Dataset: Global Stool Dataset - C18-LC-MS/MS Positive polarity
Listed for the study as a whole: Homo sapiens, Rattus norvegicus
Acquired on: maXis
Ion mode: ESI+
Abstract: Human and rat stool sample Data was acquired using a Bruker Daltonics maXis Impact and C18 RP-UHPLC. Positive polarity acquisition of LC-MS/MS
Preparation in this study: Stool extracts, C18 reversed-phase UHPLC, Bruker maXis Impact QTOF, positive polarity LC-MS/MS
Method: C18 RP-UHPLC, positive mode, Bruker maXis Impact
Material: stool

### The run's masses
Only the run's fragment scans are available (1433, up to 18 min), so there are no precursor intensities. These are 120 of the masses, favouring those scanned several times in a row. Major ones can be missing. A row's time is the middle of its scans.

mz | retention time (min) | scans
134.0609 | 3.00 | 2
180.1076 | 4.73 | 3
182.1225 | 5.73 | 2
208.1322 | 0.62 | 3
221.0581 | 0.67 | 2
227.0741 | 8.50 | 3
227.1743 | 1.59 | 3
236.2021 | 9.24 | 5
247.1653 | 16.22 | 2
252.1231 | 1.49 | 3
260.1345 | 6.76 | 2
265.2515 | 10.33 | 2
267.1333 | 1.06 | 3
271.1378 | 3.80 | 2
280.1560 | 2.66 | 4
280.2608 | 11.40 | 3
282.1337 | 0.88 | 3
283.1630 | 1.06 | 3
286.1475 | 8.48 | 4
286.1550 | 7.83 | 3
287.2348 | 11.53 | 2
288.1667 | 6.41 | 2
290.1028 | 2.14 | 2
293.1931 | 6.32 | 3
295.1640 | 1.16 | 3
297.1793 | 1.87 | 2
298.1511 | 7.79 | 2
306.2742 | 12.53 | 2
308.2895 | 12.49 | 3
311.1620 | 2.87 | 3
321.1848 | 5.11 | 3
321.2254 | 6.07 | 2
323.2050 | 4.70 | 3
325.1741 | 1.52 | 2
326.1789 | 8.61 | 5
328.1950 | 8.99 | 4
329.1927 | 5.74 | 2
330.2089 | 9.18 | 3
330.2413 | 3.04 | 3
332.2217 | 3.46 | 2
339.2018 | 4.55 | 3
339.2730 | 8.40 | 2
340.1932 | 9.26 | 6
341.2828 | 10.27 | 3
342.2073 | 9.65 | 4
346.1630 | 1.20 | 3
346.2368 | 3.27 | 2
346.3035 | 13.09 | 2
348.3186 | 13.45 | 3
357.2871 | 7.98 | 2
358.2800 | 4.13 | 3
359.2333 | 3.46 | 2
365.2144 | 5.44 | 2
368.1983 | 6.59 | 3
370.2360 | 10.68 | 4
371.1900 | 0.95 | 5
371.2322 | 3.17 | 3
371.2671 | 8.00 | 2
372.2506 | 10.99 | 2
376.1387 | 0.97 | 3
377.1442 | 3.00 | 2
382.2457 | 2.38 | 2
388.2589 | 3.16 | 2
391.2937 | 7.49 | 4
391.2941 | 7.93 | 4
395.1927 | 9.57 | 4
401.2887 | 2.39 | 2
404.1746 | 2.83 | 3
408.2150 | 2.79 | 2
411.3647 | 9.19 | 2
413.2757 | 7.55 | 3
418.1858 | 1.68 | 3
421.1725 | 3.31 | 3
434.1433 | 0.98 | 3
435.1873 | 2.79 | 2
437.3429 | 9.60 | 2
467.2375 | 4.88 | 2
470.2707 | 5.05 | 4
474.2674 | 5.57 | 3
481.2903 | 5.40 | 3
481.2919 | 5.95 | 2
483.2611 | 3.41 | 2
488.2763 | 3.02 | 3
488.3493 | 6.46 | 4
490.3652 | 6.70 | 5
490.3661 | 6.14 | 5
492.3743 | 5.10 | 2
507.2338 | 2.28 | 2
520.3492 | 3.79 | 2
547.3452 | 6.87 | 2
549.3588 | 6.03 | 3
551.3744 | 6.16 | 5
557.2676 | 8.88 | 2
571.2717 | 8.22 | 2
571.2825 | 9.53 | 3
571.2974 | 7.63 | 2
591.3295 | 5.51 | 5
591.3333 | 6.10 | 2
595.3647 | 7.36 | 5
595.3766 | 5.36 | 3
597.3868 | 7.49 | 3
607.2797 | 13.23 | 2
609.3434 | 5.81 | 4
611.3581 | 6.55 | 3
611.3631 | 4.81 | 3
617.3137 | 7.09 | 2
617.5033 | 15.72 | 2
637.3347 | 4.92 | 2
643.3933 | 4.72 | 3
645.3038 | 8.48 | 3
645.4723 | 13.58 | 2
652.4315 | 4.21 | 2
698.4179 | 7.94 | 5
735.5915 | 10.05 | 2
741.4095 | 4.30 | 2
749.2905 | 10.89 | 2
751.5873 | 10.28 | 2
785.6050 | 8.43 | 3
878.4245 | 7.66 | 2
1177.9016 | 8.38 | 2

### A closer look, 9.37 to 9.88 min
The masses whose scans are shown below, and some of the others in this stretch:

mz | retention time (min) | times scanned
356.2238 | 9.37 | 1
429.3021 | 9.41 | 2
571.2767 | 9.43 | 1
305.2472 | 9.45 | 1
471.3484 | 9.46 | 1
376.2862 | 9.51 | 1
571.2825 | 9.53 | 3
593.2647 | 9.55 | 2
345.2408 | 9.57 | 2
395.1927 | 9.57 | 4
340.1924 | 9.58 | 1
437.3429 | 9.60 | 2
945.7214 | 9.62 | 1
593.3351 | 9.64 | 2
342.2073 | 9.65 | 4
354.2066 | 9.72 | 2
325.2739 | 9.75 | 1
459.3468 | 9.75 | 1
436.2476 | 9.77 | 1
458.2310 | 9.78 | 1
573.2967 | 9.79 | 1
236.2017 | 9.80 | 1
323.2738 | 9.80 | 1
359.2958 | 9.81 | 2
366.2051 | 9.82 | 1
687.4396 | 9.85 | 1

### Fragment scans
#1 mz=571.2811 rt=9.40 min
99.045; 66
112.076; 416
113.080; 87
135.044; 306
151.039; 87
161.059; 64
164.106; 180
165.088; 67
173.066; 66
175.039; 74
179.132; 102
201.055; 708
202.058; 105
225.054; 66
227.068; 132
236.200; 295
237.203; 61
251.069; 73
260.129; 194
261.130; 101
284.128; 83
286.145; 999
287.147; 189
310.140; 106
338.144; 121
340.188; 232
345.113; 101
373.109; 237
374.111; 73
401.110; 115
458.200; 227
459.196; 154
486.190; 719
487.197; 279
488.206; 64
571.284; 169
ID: Composition C34H39N2O6+; not identified further. Likely class: Benzodioxoles.

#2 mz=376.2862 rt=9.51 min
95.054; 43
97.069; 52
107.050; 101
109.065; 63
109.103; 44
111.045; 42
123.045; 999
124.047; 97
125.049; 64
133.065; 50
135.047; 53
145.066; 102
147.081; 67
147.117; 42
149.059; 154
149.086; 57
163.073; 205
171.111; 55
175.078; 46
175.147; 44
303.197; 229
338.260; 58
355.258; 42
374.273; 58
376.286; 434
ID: Composition C23H38NO3+; not identified further.

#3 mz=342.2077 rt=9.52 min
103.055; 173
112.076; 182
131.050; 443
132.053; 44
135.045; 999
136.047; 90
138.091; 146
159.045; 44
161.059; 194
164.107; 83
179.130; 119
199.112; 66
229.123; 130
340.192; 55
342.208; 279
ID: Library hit: Pipernonaline; C21H27NO3; [M+H]+; O=C(C=CCCCCC=Cc1ccc2c(c1)OCO2)N1CCCCC1.

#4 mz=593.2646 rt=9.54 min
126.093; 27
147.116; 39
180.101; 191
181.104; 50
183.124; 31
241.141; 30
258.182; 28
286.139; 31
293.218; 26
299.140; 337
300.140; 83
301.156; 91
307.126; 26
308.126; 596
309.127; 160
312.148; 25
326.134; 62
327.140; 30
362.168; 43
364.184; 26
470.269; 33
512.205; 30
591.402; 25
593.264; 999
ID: Composition C34H38N2NaO6+; not identified further. Another ion of the same compound would help confirm this.

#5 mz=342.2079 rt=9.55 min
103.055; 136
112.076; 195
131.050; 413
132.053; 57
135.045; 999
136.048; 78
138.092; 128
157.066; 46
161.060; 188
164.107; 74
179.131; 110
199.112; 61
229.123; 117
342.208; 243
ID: Pipernonaline, C21H27NO3, [M+H]+, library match (level 2). SMILES c1cc2c(cc1C=CCCCCC=CC(=O)N1CCCCC1)OCO2

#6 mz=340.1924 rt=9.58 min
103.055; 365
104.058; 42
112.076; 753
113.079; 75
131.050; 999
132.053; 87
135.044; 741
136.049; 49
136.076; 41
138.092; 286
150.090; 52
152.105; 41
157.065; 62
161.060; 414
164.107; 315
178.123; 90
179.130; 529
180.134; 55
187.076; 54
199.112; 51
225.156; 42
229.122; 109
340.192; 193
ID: Composition C21H26NO3+; not identified further.

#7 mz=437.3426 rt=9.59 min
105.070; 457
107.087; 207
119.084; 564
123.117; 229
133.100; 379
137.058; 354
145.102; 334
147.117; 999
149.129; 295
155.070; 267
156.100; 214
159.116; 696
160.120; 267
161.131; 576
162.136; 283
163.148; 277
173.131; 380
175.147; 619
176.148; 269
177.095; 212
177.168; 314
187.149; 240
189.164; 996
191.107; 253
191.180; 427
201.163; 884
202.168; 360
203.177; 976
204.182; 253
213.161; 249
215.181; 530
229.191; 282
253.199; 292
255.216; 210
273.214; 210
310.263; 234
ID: Composition C30H45O2+; not identified further.

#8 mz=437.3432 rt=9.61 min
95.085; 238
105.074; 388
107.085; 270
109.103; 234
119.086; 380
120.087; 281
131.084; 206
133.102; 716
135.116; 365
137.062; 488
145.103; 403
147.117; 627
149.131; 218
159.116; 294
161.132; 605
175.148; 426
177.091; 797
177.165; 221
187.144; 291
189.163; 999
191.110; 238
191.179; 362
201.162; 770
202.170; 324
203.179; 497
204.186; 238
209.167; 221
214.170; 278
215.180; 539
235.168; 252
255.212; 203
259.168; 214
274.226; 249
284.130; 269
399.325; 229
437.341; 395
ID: Ion formula probably C30H45O2+.

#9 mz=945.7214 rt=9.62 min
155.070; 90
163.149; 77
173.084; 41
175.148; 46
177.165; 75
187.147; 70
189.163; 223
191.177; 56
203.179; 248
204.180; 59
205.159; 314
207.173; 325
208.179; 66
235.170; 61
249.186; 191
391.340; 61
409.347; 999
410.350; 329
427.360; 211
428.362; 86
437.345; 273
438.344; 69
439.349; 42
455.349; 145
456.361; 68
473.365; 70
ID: Composition C60H97O8+; not identified further.

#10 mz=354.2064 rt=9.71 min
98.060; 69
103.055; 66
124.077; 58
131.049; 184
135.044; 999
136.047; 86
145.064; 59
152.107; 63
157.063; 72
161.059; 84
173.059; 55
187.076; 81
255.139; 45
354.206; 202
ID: Composition C22H28NO3+; not identified further. Likely class: Benzodioxoles.

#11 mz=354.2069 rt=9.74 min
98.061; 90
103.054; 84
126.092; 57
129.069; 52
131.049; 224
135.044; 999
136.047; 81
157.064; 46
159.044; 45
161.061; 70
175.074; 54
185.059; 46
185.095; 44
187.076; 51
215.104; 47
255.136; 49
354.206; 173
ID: Composition C22H28NO3+; not identified further. Likely class: Benzodioxoles.

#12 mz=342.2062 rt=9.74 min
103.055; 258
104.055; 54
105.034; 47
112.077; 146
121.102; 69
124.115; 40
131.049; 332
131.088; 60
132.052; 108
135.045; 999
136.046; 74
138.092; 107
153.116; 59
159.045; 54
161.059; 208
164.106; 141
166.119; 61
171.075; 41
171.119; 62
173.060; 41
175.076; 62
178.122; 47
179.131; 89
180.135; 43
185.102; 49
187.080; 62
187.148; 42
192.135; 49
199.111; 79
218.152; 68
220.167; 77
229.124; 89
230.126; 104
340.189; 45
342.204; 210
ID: Composition C21H28NO3+; not identified further.

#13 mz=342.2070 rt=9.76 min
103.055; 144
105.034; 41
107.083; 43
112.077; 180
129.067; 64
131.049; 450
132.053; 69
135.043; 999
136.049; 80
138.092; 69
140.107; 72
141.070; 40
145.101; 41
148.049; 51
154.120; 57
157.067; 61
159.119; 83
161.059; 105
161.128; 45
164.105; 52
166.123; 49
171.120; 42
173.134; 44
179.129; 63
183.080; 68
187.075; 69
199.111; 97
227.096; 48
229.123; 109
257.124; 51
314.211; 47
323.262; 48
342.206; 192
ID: Formula C21H27NO3, ion [M+H]+. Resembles Pipernonaline (O=C(C=CCCCCC=Cc1ccc2c(c1)OCO2)N1CCCCC1) but not peak for peak; possibly an isomer.

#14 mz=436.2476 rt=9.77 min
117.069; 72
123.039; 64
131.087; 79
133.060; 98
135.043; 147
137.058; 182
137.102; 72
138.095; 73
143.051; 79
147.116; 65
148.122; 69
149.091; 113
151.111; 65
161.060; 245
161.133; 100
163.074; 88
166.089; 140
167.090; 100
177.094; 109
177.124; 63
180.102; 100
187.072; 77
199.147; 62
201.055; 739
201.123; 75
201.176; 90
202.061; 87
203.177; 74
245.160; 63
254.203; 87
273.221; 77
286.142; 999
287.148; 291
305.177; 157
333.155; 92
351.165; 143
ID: Ion formula probably C27H34NO4+.

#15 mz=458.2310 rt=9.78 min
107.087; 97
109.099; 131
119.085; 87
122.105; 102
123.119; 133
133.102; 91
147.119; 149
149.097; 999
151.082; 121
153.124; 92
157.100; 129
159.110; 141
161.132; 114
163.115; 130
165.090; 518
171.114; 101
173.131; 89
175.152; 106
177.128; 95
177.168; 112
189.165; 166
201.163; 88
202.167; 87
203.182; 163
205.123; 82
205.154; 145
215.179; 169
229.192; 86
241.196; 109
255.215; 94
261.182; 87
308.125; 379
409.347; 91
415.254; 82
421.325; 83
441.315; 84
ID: Fragments with one fitting formula: 161.132 C12H17+, 149.097 C10H13O+, 133.102 C10H13+, 119.085 C9H11+, 107.087 C8H11+. No confident formula. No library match.

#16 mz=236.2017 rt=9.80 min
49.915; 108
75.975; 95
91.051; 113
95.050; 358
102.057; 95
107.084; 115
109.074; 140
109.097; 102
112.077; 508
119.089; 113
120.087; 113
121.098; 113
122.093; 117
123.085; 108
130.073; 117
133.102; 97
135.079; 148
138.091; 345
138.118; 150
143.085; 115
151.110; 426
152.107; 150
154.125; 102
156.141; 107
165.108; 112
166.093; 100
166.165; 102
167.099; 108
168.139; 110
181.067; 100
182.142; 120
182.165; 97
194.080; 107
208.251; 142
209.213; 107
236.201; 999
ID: Precursor loses C5H8 to 168.139. Ion formula probably C15H26NO+. Some main peaks are unassigned, so the spectrum may be mixed.

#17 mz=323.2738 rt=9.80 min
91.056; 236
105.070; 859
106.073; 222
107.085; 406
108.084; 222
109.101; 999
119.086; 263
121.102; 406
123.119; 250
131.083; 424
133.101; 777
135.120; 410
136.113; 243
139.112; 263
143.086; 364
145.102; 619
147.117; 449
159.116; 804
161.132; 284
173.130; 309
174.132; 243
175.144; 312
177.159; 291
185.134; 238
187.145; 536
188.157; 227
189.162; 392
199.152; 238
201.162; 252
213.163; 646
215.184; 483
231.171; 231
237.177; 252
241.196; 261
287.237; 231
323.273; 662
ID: Composition C24H35+; not identified further. Another ion of the same compound would help confirm this.

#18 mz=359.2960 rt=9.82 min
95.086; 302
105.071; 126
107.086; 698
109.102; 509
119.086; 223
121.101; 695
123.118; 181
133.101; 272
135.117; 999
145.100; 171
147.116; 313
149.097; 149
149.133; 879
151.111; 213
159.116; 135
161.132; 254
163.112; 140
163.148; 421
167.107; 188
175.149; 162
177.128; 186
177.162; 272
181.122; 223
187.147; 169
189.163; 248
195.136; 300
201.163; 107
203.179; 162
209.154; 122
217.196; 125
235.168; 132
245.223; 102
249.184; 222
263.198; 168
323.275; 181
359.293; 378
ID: C24H40O3, seen as [M+H-H2O]+. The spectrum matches Lithocholic acid, CC(CCC(=O)O)C1CCC2C3CCC4CC(O)CCC4(C)C3CCC12C (MSI level 2).

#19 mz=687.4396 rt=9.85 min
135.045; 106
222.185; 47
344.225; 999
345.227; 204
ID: Ion formula probably C42H59N2O6+.

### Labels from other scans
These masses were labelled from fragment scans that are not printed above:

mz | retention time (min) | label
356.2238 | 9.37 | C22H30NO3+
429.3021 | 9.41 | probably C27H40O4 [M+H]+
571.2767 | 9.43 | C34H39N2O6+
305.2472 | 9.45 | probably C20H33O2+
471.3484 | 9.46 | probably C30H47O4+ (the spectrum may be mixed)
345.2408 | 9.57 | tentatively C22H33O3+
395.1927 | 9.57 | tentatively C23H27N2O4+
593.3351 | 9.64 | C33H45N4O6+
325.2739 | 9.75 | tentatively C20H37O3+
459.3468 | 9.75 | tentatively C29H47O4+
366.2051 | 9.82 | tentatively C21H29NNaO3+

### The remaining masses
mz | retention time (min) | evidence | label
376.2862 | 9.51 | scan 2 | C23H38NO3+
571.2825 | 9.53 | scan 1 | C34H39N2O6+
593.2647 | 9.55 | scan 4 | probably C34H38N2NaO6+
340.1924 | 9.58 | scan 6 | C21H26NO3+
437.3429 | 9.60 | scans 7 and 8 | C30H45O2+
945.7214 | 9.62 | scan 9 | C60H97O8+
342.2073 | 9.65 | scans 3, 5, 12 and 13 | putatively Pipernonaline, C21H27NO3 [M+H]+
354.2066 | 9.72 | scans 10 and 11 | C22H28NO3+
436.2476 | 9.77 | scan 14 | tentatively C27H34NO4+
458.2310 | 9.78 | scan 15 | not assigned
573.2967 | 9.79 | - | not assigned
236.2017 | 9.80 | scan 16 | tentatively C15H26NO+ (the spectrum may be mixed)
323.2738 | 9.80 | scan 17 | probably C24H35+
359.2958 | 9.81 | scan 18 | putatively Lithocholic acid, C24H40O3 [M+H-H2O]+
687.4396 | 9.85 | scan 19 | tentatively C42H59N2O6+